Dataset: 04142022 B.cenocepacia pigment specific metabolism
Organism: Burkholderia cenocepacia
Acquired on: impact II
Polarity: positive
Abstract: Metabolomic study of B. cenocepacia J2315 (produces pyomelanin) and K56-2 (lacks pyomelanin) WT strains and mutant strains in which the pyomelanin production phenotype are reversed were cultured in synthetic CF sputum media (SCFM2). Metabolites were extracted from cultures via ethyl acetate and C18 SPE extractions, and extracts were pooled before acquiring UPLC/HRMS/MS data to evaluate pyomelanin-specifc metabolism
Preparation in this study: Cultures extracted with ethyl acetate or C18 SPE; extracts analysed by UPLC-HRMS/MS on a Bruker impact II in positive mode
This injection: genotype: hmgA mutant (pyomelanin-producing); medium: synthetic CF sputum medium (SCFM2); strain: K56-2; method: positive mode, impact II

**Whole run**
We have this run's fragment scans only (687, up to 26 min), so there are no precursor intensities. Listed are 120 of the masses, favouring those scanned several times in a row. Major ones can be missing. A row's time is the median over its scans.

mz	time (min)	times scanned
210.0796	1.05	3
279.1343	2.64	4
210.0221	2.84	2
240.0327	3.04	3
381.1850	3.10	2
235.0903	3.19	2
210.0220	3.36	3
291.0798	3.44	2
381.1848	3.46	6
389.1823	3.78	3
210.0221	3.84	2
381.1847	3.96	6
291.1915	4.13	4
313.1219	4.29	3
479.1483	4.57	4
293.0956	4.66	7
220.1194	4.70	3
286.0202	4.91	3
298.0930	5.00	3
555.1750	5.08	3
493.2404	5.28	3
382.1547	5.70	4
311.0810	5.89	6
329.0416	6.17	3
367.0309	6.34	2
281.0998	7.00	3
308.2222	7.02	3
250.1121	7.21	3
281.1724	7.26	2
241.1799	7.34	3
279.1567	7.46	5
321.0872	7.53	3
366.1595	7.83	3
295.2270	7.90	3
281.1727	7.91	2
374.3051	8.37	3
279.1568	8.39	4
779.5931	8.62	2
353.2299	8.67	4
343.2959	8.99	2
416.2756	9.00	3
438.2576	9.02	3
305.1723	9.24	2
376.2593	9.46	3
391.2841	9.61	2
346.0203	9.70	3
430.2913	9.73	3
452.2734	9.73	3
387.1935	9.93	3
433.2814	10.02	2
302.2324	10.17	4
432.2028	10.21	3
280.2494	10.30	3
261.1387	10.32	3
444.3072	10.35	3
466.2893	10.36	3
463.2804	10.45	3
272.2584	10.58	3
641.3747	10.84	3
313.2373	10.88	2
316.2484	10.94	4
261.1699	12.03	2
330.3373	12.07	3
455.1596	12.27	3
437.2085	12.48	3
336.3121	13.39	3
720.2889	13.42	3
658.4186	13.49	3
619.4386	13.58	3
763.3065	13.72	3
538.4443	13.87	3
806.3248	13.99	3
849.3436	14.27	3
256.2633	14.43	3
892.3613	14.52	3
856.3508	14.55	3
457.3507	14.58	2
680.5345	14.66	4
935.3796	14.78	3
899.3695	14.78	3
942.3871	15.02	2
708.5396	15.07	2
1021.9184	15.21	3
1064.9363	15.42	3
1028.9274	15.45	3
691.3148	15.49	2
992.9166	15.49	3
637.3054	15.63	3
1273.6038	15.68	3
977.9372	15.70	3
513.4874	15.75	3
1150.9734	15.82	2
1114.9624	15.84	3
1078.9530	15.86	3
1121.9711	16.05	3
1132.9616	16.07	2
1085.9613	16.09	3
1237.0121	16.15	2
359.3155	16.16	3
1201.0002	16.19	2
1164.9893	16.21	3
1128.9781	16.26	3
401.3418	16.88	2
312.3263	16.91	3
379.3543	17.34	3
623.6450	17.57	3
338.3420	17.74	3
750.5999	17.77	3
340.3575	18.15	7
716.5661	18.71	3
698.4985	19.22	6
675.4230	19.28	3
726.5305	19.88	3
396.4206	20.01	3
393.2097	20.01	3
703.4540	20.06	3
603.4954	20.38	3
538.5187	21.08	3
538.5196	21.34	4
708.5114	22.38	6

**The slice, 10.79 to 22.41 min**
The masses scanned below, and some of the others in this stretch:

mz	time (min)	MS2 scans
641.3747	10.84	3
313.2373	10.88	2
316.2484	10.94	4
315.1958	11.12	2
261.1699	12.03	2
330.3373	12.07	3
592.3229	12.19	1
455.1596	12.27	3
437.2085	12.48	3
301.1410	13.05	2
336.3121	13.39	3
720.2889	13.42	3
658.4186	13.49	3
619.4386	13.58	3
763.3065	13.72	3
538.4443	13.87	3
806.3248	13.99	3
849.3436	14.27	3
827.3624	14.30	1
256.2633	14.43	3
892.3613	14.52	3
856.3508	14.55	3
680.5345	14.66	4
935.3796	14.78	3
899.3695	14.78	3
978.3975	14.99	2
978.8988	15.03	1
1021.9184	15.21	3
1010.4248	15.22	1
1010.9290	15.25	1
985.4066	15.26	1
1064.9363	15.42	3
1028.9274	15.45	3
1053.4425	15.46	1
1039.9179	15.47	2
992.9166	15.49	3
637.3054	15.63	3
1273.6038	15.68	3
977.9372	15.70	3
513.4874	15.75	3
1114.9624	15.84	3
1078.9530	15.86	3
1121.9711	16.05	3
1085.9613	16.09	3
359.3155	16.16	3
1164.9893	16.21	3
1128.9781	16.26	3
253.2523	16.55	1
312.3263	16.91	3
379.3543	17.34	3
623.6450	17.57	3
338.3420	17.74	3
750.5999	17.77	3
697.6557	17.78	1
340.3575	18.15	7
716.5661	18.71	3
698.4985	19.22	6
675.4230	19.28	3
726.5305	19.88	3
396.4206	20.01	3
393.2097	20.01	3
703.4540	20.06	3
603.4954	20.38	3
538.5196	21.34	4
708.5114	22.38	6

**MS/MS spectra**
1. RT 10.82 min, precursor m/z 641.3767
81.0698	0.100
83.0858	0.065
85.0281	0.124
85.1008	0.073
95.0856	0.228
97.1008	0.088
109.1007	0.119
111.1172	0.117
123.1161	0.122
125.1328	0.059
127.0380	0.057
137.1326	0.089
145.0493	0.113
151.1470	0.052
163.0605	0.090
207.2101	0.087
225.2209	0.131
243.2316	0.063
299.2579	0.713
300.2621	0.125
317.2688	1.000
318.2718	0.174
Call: Tentative composition C30H57O14+.
Peak assignments:
317.2688 C18H37O4+
299.2579 C18H35O3+
243.2316 C15H31O2+
225.2209 C15H29O+
207.2101 C15H27+
163.0605 C6H11O5+
151.1470 C11H19+
145.0493 C6H9O4+
137.1326 C10H17+
127.0380 C6H7O3+
125.1328 C9H17+
123.1161 C9H15+
111.1172 C8H15+
109.1007 C8H13+
97.1008 C7H13+
95.0856 C7H11+
85.1008 C6H13+
85.0281 C4H5O2+
83.0858 C6H11+
81.0698 C6H9+

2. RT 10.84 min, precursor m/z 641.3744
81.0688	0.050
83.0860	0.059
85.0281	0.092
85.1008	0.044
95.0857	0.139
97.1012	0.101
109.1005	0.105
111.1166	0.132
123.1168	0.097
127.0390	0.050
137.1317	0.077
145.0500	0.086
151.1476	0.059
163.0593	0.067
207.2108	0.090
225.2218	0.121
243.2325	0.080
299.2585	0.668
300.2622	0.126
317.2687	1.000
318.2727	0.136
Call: Tentative composition C30H57O14+.
Peak assignments:
317.2687 C18H37O4+
299.2585 C18H35O3+
243.2325 C15H31O2+
225.2218 C15H29O+
207.2108 C15H27+
163.0593 C6H11O5+
151.1476 C11H19+
145.0500 C6H9O4+
137.1317 C10H17+
127.0390 C6H7O3+
123.1168 C9H15+
111.1166 C8H15+
109.1005 C8H13+
97.1012 C7H13+
95.0857 C7H11+
85.1008 C6H13+
85.0281 C4H5O2+
83.0860 C6H11+
81.0688 C6H9+

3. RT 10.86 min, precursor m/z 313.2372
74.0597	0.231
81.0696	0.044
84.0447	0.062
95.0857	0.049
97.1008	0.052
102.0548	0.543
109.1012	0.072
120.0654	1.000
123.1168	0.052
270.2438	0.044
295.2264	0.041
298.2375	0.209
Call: Tentative composition C18H33O4+. The call may need more than this one scan. Much of the strong signal is not assigned to this ion.

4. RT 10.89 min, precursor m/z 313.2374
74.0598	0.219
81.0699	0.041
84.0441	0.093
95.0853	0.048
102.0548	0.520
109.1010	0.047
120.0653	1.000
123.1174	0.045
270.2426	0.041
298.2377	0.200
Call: Tentative composition C18H33O4+. The call may need more than this one scan. Much of the strong signal is not assigned to this ion.

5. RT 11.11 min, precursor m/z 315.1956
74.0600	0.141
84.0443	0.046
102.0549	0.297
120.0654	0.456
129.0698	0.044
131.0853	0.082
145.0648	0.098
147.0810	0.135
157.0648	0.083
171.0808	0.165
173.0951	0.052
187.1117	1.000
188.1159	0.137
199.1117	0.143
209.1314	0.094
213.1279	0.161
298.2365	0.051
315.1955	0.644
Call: [M+H]+ of C20H26O3; best candidate, uncertain: CC(C)c1ccc2c(c1)C(=O)CC1C(C)(C(=O)O)CCCC21C. Likely class: Prenol lipids.
Peak assignments:
315.1955 C20H27O3+ (precursor)
213.1279 C15H17O+ loss of C5H10O2
209.1314 C16H17+ loss of C4H10O3
199.1117 C14H15O+ loss of C6H12O2
187.1117 C13H15O+ loss of C7H12O2
173.0951 C12H13O+ loss of C8H14O2
171.0808 C12H11O+ loss of C8H16O2
157.0648 C11H9O+ loss of C9H18O2
147.0810 C10H11O+ loss of C10H16O2
145.0648 C10H9O+ loss of C10H18O2
131.0853 C10H11+ loss of C10H16O3
129.0698 C10H9+ loss of C10H18O3
Possible structures for C20H26O3 [M+H]+ (probability):
CC(C)c1ccc2c(c1)C(=O)CC1C(C)(C(=O)O)CCCC21C, p=64%
CC(C)c1ccc2c(c1)C(=O)CC1C(C)(C)CCCC21C(=O)O, p=6%
CC(C)c1ccc2c(c1)C(=O)CC1C(C)(OC=O)CCCC21C, p=5%
CC(C)c1ccc2c(c1)CC(=O)C1C(C)(C(=O)O)CCCC21C, p=4%
CC(C)c1ccc2c(c1)C(=O)CC1(C)C(C(=O)O)CCCC21C, p=4%
something else, p=17%

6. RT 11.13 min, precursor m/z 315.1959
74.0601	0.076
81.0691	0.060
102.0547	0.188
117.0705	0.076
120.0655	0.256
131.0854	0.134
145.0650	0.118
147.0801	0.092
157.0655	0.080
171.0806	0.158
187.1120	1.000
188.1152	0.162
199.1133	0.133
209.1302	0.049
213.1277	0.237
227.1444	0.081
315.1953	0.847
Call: [M+H]+ of C20H26O3; best candidate, uncertain: CC(C)c1ccc2c(c1)C(=O)CC1C(C)(C(=O)O)CCCC21C. Likely class: Prenol lipids.
Peak assignments:
315.1953 C20H27O3+ (precursor)
213.1277 C15H17O+ loss of C5H10O2
187.1120 C13H15O+ loss of C7H12O2
171.0806 C12H11O+ loss of C8H16O2
157.0655 C11H9O+ loss of C9H18O2
147.0801 C10H11O+ loss of C10H16O2
145.0650 C10H9O+ loss of C10H18O2
131.0854 C10H11+ loss of C10H16O3
117.0705 C9H9+ loss of C11H18O3
81.0691 C6H9+
Possible structures for C20H26O3 [M+H]+ (probability):
CC(C)c1ccc2c(c1)C(=O)CC1C(C)(C(=O)O)CCCC21C, p=65%
CC(C)c1ccc2c(c1)C(=O)CC1C(C)(C)CCCC21C(=O)O, p=6%
CC(C)c1ccc2c(c1)C(=O)CC1C(C)(OC=O)CCCC21C, p=5%
CC(C)c1ccc2c(c1)CC(=O)C1C(C)(C(=O)O)CCCC21C, p=4%
CC(C)c1ccc2c(c1)C(=O)CC1(C)C(C(=O)O)CCCC21C, p=4%
something else, p=16%

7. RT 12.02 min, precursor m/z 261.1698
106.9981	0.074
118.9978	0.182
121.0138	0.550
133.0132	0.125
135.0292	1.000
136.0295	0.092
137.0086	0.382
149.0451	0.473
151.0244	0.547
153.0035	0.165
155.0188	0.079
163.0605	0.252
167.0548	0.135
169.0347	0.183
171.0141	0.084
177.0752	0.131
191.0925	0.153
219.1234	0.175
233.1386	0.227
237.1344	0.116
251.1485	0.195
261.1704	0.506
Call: Neutral losses: C2H4 to 233.1386, C3H6 to 219.1234. No confident formula. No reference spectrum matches.

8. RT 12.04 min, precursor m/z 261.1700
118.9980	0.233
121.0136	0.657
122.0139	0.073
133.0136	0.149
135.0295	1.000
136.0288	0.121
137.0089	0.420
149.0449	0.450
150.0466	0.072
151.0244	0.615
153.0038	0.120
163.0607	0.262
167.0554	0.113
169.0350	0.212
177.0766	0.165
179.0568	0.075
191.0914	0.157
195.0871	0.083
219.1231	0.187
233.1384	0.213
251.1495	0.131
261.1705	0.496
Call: Neutral losses: C2H4 to 233.1384, C3H6 to 219.1231. No confident formula. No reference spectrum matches.

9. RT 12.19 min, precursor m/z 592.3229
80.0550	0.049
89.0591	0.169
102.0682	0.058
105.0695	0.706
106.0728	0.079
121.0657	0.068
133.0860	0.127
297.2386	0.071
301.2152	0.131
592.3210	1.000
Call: Fragments with one fitting formula: 133.0860 C6H13O3+, 105.0695 C8H9+, 89.0591 C4H9O2+. Possible markers: 133.0860 (polyethylene glycol unit), 89.0591 (polyethylene glycol unit). No confident formula. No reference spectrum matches.

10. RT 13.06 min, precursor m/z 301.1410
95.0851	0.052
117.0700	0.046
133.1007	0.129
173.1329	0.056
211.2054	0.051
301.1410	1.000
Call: Ion C16H22NaO4+, likely [M+Na]+ of C16H22O4; structure open.
Peak assignments:
301.1410 C16H22NaO4+ (precursor)
173.1329 C13H17+ loss of C3H5NaO4
133.1007 C10H13+ loss of C6H9NaO4
117.0700 C9H9+ loss of C7H13NaO4
95.0851 C7H11+
Possible structures for C16H22O4 [M+Na]+ (probability):
C=C(C)C(=O)OC1CCC2C3CC(CC3OC(C)=O)C12, p=22%
CC1(C)C(O)CCC2(C)C1CC(=O)CC21C=CC(=O)O1, p=10%
diethyl 2-(2,4,6-trimethylphenyl)propanedioate, CCOC(=O)C(C(=O)OCC)c1c(C)cc(C)cc1C, p=4%
CC(=O)OCC1=C(C)C2=CC(C)(C(=O)O)CC2CC1C (in silico), p=3%
something else, p=61%

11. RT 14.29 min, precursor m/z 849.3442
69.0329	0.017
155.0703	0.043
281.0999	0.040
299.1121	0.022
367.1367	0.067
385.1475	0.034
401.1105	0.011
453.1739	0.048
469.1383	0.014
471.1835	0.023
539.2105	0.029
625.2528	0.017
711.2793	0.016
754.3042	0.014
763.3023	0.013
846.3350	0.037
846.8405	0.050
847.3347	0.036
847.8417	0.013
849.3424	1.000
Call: Fragments with one fitting formula: 155.0703 C8H11O3+, 69.0329 C4H5O+. No confident formula. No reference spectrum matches.

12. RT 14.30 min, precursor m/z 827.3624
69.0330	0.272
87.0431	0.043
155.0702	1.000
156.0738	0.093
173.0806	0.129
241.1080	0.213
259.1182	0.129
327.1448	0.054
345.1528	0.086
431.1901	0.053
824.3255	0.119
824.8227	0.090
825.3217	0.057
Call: Fragments with one fitting formula: 173.0806 C8H13O4+, 155.0702 C8H11O3+, 69.0330 C4H5O+. No confident formula. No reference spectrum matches.

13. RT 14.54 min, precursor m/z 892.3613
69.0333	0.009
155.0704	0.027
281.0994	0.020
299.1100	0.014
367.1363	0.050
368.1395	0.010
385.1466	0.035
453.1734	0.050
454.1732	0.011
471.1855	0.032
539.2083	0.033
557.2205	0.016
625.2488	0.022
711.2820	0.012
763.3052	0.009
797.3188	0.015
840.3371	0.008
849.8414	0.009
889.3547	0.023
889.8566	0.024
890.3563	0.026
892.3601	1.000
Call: Fragments with one fitting formula: 155.0704 C8H11O3+, 69.0333 C4H5O+. No confident formula. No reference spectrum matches.

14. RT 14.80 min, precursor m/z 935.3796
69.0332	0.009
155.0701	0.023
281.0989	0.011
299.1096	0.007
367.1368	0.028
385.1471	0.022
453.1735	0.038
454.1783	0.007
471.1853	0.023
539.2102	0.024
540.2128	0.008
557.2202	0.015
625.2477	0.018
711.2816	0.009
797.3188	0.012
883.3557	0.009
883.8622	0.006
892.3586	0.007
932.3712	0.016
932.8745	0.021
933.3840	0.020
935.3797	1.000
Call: Fragments with one fitting formula: 155.0701 C8H11O3+, 69.0332 C4H5O+. No confident formula. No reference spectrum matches.

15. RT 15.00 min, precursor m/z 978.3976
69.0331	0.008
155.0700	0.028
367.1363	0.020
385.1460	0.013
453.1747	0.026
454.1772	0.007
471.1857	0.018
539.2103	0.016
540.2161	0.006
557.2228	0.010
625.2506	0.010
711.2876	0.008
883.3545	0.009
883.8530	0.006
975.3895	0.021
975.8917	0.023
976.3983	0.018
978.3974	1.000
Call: Fragments with one fitting formula: 155.0700 C8H11O3+, 69.0331 C4H5O+. No confident formula. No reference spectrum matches.

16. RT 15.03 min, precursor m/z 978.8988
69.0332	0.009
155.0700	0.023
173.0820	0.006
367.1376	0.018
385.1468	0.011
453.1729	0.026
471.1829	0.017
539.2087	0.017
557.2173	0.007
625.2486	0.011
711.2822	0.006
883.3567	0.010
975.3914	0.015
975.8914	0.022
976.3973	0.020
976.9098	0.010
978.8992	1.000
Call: Fragments with one fitting formula: 173.0820 C9H9N4+, 155.0700 C8H11O3+, 69.0332 C4H5O+. No confident formula. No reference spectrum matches.

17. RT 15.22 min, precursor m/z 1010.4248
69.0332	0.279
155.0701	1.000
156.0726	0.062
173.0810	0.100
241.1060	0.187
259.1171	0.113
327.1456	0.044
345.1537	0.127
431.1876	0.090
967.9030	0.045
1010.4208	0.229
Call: Fragments with one fitting formula: 173.0810 C8H13O4+, 155.0701 C8H11O3+, 69.0332 C4H5O+. No confident formula. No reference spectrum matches.

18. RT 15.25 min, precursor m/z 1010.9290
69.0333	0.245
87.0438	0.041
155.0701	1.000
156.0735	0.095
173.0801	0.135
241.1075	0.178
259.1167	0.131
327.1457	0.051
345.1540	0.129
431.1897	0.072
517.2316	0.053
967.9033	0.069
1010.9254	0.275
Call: Fragments with one fitting formula: 155.0701 C8H11O3+, 69.0333 C4H5O+. No confident formula. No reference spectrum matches.

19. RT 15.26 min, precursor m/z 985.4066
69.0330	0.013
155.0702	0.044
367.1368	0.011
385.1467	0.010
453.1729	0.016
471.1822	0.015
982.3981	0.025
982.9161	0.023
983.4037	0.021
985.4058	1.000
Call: Fragments with one fitting formula: 155.0702 C8H11O3+, 69.0330 C4H5O+. No confident formula. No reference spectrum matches.

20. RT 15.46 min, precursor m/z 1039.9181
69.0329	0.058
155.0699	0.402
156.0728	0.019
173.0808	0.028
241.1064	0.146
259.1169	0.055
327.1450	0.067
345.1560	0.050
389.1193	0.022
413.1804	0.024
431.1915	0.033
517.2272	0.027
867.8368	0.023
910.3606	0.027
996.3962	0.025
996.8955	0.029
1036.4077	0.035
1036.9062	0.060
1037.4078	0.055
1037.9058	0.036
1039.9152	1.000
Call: Fragments with one fitting formula: 173.0808 C8H13O4+, 155.0699 C8H11O3+. No confident formula. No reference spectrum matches.

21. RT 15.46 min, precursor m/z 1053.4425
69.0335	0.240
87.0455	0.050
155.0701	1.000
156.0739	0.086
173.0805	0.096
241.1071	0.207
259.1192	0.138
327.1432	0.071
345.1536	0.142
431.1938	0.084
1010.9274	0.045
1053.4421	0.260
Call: Fragments with one fitting formula: 173.0805 C8H13O4+, 155.0701 C8H11O3+, 69.0335 C4H5O+. No confident formula. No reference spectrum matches.

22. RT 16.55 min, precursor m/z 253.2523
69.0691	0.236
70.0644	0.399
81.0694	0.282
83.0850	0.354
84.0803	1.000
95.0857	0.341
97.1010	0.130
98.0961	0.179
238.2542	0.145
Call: Fragments with one fitting formula: 97.1010 C7H13+, 95.0857 C7H11+, 83.0850 C6H11+, 81.0694 C6H9+. No confident formula. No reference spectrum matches.

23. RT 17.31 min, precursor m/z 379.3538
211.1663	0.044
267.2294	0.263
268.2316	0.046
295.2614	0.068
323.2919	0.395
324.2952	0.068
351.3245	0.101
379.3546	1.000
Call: Ion C21H43N6+, likely [M+H]+ of C21H42N6; structure open.
Peak assignments:
379.3546 C21H43N6+ (precursor)
323.2919 C17H35N6+ loss of C4H8
267.2294 C13H27N6+ loss of C8H16
211.1663 C9H19N6+ loss of C12H24
Possible structures for C21H42N6 [M+H]+ (probability):
CCCCN(CC)c1nc(N(CC)CC)nc(N(CCCC)CCCC)n1 (in silico), p=17%
CCCCN(CCCC)c1nc(N(CC)CC)nc(N(CCC)CCC)n1, p=7%
something else, p=76%

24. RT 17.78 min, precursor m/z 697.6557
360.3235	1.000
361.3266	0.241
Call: A weak lead: FA 22:1 amide, C22H43NO, [2M+Na]+. This ion alone may not settle the call.
Peak assignments:
360.3235 C22H43NNaO+

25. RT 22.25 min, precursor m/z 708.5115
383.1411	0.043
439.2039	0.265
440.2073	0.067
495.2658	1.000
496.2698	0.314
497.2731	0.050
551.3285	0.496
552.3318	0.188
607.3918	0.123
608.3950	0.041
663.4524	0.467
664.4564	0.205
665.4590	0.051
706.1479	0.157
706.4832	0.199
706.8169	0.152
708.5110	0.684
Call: Neutral losses: C2H7N to 663.4524. Tentative formulas, best first: C44H71NO4P+ 0.11. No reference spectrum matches.

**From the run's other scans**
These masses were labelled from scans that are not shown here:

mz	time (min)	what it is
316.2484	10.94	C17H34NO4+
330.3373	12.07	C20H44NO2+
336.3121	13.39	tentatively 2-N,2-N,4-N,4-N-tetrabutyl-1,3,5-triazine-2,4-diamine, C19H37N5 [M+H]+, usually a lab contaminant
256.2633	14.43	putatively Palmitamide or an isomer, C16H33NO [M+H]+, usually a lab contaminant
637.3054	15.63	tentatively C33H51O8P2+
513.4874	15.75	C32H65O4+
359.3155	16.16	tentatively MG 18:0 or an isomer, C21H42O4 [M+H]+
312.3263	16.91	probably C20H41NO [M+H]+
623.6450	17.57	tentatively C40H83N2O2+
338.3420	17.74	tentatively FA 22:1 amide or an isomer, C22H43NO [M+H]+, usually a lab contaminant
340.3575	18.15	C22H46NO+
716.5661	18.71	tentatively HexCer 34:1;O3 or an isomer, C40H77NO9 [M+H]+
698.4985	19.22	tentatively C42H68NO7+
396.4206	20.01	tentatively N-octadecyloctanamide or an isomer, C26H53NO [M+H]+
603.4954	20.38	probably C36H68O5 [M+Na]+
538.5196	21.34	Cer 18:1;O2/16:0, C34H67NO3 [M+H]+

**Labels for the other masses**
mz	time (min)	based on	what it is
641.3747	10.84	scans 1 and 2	tentatively C30H57O14+
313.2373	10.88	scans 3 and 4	tentatively C18H33O4+ (the spectrum may be mixed)
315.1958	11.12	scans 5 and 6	tentatively CC(C)c1ccc2c(c1)C(=O)CC1C(C)(C(=O)O)CCCC21C, C20H26O3 [M+H]+
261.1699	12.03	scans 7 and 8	no label
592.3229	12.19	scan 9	no label
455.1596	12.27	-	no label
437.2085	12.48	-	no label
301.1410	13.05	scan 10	probably C16H22O4 [M+Na]+
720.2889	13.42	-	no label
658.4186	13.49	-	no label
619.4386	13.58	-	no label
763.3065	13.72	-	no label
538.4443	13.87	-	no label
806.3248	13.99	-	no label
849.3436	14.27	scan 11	no label
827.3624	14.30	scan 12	no label
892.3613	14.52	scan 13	no label
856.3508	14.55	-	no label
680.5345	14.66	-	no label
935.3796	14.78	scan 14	no label
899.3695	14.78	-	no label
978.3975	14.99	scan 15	no label
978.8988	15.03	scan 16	no label
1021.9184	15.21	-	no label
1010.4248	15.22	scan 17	no label
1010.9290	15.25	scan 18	no label
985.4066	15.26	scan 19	no label
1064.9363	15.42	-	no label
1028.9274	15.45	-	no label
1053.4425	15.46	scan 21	no label
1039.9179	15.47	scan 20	no label
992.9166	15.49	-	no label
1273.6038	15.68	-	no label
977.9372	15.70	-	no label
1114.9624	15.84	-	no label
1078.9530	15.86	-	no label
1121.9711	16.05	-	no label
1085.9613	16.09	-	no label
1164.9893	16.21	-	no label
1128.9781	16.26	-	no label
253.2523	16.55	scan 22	no label
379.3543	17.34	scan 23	probably C21H42N6 [M+H]+
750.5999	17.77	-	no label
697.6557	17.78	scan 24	tentatively FA 22:1 amide, C22H43NO [2M+Na]+, usually a lab contaminant
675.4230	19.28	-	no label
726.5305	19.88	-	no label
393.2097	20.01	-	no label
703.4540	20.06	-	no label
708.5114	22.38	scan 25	no label